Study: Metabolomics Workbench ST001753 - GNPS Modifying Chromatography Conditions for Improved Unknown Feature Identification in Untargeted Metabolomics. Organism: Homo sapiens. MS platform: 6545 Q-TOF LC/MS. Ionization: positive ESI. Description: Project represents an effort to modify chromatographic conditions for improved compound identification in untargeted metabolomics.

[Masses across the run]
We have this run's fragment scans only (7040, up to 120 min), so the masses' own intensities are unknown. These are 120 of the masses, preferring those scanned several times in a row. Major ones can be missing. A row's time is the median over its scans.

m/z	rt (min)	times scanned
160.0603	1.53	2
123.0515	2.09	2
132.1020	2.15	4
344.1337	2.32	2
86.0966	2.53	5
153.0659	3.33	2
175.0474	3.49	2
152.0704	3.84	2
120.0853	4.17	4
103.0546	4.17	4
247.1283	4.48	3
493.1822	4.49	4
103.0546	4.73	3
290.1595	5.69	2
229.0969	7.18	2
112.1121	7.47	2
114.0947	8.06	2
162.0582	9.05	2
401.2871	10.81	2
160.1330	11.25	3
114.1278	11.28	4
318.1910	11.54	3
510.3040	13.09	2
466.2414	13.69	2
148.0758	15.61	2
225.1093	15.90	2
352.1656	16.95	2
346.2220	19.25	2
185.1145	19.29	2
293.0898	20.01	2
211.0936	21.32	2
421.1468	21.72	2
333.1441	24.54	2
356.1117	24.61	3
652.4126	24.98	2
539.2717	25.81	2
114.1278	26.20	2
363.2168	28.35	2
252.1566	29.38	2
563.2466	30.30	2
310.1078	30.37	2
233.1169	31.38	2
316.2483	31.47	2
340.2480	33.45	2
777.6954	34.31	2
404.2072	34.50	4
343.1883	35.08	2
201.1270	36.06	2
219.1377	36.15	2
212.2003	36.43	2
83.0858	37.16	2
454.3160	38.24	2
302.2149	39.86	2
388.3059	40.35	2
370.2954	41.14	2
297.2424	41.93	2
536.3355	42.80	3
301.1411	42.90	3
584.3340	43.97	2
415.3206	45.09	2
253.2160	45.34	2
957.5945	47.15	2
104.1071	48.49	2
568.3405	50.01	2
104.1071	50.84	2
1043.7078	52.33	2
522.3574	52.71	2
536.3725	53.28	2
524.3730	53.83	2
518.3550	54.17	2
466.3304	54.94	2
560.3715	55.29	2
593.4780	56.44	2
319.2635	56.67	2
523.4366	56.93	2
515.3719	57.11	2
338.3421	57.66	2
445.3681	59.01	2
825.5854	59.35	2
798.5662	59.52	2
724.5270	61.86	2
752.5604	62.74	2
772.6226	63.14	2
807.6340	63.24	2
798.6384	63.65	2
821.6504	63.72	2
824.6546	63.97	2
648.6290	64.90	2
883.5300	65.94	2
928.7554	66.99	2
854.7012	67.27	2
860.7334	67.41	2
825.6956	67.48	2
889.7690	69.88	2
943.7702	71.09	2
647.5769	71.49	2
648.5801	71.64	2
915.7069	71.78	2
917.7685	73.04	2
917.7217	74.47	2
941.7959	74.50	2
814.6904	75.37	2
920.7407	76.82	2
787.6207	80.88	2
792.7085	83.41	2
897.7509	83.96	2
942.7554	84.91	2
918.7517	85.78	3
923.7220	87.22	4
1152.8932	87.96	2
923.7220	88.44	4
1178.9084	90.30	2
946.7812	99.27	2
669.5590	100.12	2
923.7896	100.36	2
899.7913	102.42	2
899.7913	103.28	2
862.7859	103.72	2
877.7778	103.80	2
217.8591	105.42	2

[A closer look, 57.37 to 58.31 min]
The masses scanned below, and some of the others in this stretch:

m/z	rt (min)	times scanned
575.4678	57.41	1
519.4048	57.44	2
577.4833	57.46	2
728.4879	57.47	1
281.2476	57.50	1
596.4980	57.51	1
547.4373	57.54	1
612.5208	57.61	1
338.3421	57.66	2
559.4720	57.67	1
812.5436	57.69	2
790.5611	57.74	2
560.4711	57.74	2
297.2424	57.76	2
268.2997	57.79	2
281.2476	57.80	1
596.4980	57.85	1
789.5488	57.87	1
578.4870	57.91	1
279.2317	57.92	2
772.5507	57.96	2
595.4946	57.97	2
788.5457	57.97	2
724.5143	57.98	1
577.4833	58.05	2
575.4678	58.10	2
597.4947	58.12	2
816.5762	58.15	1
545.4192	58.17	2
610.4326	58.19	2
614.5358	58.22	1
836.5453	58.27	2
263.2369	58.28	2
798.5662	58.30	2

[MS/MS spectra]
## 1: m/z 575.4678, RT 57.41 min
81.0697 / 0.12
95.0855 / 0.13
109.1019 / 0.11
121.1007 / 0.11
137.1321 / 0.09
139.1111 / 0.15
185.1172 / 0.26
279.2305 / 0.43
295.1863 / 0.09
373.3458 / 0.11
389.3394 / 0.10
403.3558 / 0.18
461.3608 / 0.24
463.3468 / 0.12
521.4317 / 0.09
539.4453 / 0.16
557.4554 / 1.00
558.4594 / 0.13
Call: Tentative composition C36H63O5+. This ion alone may not settle the call. Confidence 0.68.

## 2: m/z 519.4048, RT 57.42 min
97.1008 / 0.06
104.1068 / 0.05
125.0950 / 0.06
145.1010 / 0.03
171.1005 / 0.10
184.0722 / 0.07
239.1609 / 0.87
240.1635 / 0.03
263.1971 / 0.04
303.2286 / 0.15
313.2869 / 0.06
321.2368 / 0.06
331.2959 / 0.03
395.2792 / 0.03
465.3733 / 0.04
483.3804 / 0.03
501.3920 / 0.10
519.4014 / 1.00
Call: Losses from the precursor: H2O to 501.3920. Low-mass fragments fit 104.1068 C5H14NO+, 97.1008 C7H13+.

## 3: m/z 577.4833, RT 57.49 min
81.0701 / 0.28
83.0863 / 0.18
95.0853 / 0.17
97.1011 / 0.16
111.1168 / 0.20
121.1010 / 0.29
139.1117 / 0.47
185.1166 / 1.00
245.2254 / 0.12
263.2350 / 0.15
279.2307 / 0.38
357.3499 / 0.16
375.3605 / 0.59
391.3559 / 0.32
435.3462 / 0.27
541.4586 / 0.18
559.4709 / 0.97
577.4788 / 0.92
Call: Fragments: 559.4709 C36H63O4+, 375.3605 C26H47O+, 185.1166 C10H17O3+. Tentative composition C36H65O5+. Confidence 0.71.

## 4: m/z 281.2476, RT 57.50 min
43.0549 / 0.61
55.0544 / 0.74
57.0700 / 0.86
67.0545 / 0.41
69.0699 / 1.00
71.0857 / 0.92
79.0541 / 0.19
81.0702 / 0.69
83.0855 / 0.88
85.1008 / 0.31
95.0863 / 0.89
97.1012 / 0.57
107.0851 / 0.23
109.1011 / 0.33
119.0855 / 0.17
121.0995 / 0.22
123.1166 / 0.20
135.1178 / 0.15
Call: Assigned product ions: 95.0863 C7H11+, 83.0855 C6H11+, 71.0857 C5H11+, 69.0699 C5H9+. Composition C18H33O2+; not identified further. Confidence 1.00. Class: Fatty Acyls.

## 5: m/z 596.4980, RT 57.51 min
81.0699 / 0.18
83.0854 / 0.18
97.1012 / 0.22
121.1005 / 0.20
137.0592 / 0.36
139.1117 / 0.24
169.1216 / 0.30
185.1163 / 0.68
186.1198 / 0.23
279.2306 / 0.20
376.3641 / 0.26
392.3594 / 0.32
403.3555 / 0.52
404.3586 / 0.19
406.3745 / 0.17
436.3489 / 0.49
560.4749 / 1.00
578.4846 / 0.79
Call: Losses from the precursor: H2O to 578.4846, 2 H2O to 560.4749. Low-mass fragments fit 139.1117 C9H15O+, 121.1005 C9H13+, 97.1012 C7H13+, 83.0854 C6H11+, 81.0699 C6H9+.

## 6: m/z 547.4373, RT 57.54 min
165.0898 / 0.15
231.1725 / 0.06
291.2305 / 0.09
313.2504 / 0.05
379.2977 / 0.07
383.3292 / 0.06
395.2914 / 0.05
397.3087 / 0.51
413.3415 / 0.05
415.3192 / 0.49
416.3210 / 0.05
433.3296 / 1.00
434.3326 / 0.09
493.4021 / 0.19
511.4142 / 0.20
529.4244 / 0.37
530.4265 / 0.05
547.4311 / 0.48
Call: Losses from the precursor: H2O to 529.4244, 2 H2O to 511.4142.

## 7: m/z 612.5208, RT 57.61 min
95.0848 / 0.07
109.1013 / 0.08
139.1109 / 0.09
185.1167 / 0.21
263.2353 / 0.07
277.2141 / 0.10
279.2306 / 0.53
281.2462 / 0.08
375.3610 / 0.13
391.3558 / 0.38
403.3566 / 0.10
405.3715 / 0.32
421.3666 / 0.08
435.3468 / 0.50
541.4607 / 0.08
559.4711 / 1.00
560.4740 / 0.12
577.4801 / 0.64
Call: Fragments: 577.4801 C36H65O5+, 559.4711 C36H63O4+. Ion C36H70NO6+, likely [M+NH4]+ of C36H66O6; structure open. Confidence 0.93.

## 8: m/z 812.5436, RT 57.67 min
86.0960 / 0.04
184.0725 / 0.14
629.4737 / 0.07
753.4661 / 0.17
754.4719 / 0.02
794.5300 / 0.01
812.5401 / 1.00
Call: Losses from the precursor: C3H9N to 753.4661. Assigned product ions: 753.4661 C39H71NaO10P+, 86.0960 C5H12N+. Tentatively the lipid PC 34:2;O2 (C42H80NO10P, [M+Na]+). Confidence 0.60.

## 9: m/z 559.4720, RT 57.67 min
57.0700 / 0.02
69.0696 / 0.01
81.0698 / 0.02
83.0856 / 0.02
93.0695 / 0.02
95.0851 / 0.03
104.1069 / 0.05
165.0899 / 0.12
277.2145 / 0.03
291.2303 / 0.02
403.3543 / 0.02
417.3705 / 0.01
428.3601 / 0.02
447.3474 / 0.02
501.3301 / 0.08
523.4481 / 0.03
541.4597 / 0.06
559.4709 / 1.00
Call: Comes out with scan 7, and together they fit one molecule, C36H66O6, as [M+NH4]+ there and [M+H-2H2O]+ here. So this ion is probably C36H63O4+.

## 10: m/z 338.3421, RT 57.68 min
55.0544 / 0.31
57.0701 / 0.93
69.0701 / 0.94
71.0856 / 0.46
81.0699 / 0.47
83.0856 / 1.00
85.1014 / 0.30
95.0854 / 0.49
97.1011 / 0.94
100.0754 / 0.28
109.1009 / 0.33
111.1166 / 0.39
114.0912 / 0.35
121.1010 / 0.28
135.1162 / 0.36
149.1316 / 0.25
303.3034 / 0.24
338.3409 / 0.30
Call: Losses from the precursor: H2O + NH3 to 303.3034. Peaks explained: 97.1011 C7H13+, 83.0856 C6H11+, 69.0701 C5H9+, 57.0701 C4H9+. Ion C22H44NO+, likely [M+H]+ of C22H43NO; structure open. Confidence 0.94. Class: Fatty Acyls.

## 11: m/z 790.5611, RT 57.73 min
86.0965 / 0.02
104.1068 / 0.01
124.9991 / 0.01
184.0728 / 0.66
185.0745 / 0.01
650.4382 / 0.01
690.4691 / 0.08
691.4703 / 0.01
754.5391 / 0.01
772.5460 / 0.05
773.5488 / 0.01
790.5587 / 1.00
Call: Appears at about the same time as scan 8, and the two masses fit one molecule, C42H80NO10P, as [M+Na]+ there and [M+H]+ here. The ion is then C42H81NO10P+.

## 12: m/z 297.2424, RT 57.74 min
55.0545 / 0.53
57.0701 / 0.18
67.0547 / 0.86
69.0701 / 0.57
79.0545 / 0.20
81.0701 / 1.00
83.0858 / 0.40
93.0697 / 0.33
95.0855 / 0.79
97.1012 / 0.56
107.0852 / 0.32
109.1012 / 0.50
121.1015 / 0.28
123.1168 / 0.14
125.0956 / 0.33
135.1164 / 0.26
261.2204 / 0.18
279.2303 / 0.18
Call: Losses from the precursor: H2O to 279.2303, 2 H2O to 261.2204. Assigned product ions: 97.1012 C7H13+, 95.0855 C7H11+, 81.0701 C6H9+, 69.0701 C5H9+, 67.0547 C5H7+, 55.0545 C4H7+. Tentatively the lipid FA 18:1;O2 (C18H34O4, [M+H-H2O]+). Confidence 0.54.

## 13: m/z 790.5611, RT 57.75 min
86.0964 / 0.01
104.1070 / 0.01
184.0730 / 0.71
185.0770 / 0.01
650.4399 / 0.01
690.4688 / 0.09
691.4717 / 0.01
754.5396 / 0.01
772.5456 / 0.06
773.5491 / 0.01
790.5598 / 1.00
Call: Comes out with scan 8, and the two masses fit one molecule, C42H80NO10P, as [M+Na]+ there and [M+H]+ here. So this ion is probably C42H81NO10P+.

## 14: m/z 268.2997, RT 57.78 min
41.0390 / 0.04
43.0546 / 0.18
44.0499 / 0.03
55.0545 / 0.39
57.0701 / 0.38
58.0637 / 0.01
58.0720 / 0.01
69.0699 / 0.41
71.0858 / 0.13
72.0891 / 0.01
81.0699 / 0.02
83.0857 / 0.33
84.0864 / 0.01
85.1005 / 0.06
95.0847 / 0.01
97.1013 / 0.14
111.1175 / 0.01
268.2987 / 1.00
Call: Assigned ions: 97.1013 C7H13+, 83.0857 C6H11+, 69.0699 C5H9+, 57.0701 C4H9+, 55.0545 C4H7+, 43.0546 C3H7+. Composition C18H38N+; not identified further. Confidence 1.00. Class: Harmala alkaloids.

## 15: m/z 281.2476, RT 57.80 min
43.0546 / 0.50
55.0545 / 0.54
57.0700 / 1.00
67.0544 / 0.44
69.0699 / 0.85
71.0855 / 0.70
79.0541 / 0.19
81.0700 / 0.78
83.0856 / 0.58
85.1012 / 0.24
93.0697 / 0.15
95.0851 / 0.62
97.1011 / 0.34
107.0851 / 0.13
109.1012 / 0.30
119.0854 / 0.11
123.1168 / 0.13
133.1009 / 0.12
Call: Peaks explained: 81.0700 C6H9+, 71.0855 C5H11+, 69.0699 C5H9+, 57.0700 C4H9+. Composition C18H33O2+; not identified further. Confidence 1.00. Class: Fatty Acyls.

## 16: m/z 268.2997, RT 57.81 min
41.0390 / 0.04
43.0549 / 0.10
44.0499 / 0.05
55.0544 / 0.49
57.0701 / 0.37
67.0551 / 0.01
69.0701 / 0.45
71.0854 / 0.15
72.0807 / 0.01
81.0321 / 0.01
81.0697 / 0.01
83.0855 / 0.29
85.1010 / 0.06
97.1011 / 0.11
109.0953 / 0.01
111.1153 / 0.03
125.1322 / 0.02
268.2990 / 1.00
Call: Fragment formulas: 69.0701 C5H9+, 55.0544 C4H7+. Composition C18H38N+; not identified further. Confidence 1.00. Class: Harmala alkaloids.

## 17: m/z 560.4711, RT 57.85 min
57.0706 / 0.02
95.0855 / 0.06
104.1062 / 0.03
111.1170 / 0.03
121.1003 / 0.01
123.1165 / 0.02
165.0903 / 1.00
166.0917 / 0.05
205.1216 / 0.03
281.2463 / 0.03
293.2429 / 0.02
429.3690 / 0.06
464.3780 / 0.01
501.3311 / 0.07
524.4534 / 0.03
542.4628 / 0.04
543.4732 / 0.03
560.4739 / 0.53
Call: Low-mass fragments fit 95.0855 C7H11+. Formula candidates: C32H66NO4S+ 0.30.

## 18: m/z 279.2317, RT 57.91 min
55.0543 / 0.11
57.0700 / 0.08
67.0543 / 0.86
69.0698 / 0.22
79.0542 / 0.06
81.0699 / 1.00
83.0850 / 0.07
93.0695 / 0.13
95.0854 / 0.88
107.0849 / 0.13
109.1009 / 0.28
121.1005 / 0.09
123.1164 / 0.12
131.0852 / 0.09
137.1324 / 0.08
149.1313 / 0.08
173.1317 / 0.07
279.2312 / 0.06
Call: Assigned ions: 95.0854 C7H11+, 81.0699 C6H9+, 67.0543 C5H7+. Composition C18H31O2+; not identified further. Confidence 1.00. Class: Fatty Acyls.

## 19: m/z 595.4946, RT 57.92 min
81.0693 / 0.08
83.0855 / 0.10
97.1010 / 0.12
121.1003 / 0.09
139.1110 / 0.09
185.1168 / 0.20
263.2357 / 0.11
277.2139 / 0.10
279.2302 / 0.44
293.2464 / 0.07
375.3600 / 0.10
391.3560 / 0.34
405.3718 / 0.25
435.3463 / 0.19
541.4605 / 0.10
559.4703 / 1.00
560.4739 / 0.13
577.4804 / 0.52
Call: Assigned product ions: 577.4804 C36H65O5+, 559.4703 C36H63O4+. Tentative composition C36H67O6+. Confidence 0.73.

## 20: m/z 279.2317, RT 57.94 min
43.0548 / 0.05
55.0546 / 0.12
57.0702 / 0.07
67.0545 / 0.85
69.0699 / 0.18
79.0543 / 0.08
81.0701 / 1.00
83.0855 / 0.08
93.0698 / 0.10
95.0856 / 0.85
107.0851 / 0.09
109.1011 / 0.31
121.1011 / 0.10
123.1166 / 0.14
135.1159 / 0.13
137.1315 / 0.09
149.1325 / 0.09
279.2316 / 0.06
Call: Fragments: 95.0856 C7H11+, 81.0701 C6H9+, 67.0545 C5H7+. Composition C18H31O2+; not identified further. Confidence 1.00. Class: Fatty Acyls.

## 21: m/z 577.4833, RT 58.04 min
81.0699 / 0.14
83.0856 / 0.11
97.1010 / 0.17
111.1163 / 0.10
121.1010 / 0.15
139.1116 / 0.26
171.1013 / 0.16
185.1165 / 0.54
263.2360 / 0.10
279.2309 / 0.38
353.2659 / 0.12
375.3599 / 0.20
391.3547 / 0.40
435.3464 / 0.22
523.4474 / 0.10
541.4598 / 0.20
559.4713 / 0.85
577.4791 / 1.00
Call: Fragments: 559.4713 C36H63O4+, 391.3547 C26H47O2+, 279.2309 C18H31O2+, 185.1165 C10H17O3+. Tentative composition C36H65O5+. Confidence 0.71.

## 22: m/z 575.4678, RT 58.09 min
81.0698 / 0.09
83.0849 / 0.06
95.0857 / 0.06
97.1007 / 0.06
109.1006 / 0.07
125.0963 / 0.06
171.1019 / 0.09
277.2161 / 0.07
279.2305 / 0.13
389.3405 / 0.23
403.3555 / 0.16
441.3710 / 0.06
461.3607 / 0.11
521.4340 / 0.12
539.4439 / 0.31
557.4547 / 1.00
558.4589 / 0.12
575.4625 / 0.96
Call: Losses from the precursor: H2O to 557.4547, 2 H2O to 539.4439, 3 H2O to 521.4340. Assigned ions: 557.4547 C36H61O4+, 539.4439 C36H59O3+, 389.3405 C26H45O2+. Tentatively the lipid FA 36:5;O3 (C36H62O5, [M+H]+). Confidence 0.51.

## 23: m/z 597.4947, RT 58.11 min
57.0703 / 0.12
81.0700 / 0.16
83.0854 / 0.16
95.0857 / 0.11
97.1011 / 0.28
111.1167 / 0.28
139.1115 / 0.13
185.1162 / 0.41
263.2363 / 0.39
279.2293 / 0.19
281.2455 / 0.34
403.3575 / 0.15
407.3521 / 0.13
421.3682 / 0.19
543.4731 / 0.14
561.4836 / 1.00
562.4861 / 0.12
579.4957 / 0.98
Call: Low-mass fragments fit 139.1115 C9H15O+, 111.1167 C8H15+, 97.1011 C7H13+, 83.0854 C6H11+, 81.0700 C6H9+.

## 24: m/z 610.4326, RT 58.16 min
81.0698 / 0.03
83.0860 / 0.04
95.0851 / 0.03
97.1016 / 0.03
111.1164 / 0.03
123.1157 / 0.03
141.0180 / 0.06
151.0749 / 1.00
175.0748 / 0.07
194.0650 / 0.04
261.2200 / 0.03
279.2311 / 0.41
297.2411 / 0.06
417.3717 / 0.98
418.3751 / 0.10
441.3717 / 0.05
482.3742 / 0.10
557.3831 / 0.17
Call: Fragment formulas: 557.3831 C34H53O6+, 417.3717 C28H49O2+, 279.2311 C18H31O2+, 151.0749 C9H11O2+. Ion C34H60NO8+, likely [M+NH4]+ of C34H56O8; structure open. Confidence 0.95. Class: Prenol lipids.
Chance of each structure for C34H56O8 [M+NH4]+:
Cc1c(OC2OC(C(=O)O)C(O)C(O)C2O)cc2c(c1C)OC(C)(CCCC(C)CCCC(C)CCCC(C)C)CC2 (in silico), p=0.13
not listed, p=0.87

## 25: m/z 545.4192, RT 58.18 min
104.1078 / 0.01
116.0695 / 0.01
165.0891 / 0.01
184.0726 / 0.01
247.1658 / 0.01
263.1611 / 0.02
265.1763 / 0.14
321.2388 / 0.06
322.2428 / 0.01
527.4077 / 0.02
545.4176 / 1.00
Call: Losses from the precursor: H2O to 527.4077. Assigned product ions: 321.2388 C18H34NaO3+, 265.1763 C14H26NaO3+, 263.1611 C14H24NaO3+. Tentative composition C32H58NaO5+. Confidence 0.69.

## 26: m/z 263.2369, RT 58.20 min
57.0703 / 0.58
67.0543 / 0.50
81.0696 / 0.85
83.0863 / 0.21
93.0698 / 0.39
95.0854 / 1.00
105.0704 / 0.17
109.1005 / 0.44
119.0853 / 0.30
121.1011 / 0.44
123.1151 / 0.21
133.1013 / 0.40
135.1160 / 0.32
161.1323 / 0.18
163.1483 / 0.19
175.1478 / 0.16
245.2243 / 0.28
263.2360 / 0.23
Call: Fragment formulas: 95.0854 C7H11+, 81.0696 C6H9+, 67.0543 C5H7+, 57.0703 C4H9+. Composition C18H31O+; not identified further. Confidence 1.00. Class: Fatty Acyls.

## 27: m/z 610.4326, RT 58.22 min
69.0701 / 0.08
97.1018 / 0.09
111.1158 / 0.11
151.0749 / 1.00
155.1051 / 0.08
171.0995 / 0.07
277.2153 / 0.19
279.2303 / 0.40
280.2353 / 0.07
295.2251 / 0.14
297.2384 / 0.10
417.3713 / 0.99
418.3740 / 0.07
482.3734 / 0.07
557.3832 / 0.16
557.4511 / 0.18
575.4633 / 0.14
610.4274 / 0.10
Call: Ion C34H60NO8+, likely [M+NH4]+ of C34H56O8; structure open. Confidence 0.94. Class: Prenol lipids.
Chance of each structure for C34H56O8 [M+NH4]+:
Cc1c(OC2OC(C(=O)O)C(O)C(O)C2O)cc2c(c1C)OC(C)(CCCC(C)CCCC(C)CCCC(C)C)CC2 (in silico), p=0.13
not listed, p=0.87

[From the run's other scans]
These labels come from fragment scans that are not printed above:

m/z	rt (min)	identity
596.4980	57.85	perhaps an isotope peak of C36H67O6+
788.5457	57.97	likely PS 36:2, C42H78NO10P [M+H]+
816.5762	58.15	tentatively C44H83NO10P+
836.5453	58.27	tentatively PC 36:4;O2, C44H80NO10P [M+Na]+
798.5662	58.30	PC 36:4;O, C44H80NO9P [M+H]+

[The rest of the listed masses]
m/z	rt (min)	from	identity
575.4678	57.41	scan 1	tentatively C36H63O5+
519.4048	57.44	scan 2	unknown
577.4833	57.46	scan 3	tentatively C36H65O5+
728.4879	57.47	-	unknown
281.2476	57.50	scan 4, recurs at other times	C18H33O2+ (perhaps background, or a peak's tail)
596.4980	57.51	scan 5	unknown
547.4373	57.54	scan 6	unknown
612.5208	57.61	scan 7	probably C36H66O6 [M+NH4]+
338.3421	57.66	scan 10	probably C22H43NO [M+H]+
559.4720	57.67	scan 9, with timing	probably [M+H-2H2O]+ of the molecule that gives 612.5208 (C36H66O6)
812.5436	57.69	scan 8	tentatively PC 34:2;O2, C42H80NO10P [M+Na]+
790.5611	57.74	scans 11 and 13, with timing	probably [M+H]+ of the molecule that gives 812.5436 (tentatively PC 34:2;O2)
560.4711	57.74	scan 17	unknown
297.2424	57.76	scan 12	tentatively FA 18:1;O2, C18H34O4 [M+H-H2O]+
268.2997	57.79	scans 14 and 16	C18H38N+
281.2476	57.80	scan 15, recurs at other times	C18H33O2+ (perhaps background, or a peak's tail)
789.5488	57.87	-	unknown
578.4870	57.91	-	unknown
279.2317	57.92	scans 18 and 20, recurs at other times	C18H31O2+ (perhaps background, or a peak's tail)
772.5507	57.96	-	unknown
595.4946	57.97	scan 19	tentatively C36H67O6+
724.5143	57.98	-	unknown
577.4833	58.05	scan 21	tentatively C36H65O5+
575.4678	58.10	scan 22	tentatively FA 36:5;O3, C36H62O5 [M+H]+
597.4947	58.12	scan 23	unknown
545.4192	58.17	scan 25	tentatively C32H58NaO5+
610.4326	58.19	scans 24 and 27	probably C34H56O8 [M+NH4]+
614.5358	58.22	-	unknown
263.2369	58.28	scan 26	C18H31O+

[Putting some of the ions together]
- At 57.61 min, 2 masses probably come from one molecule, C36H66O6: 612.5208 [M+NH4]+ and 559.4720 [M+H-2H2O]+.
- At 57.69 min, 2 masses probably come from one molecule, tentatively PC 34:2;O2 (C42H80NO10P): 812.5436 [M+Na]+ and 790.5611 [M+H]+.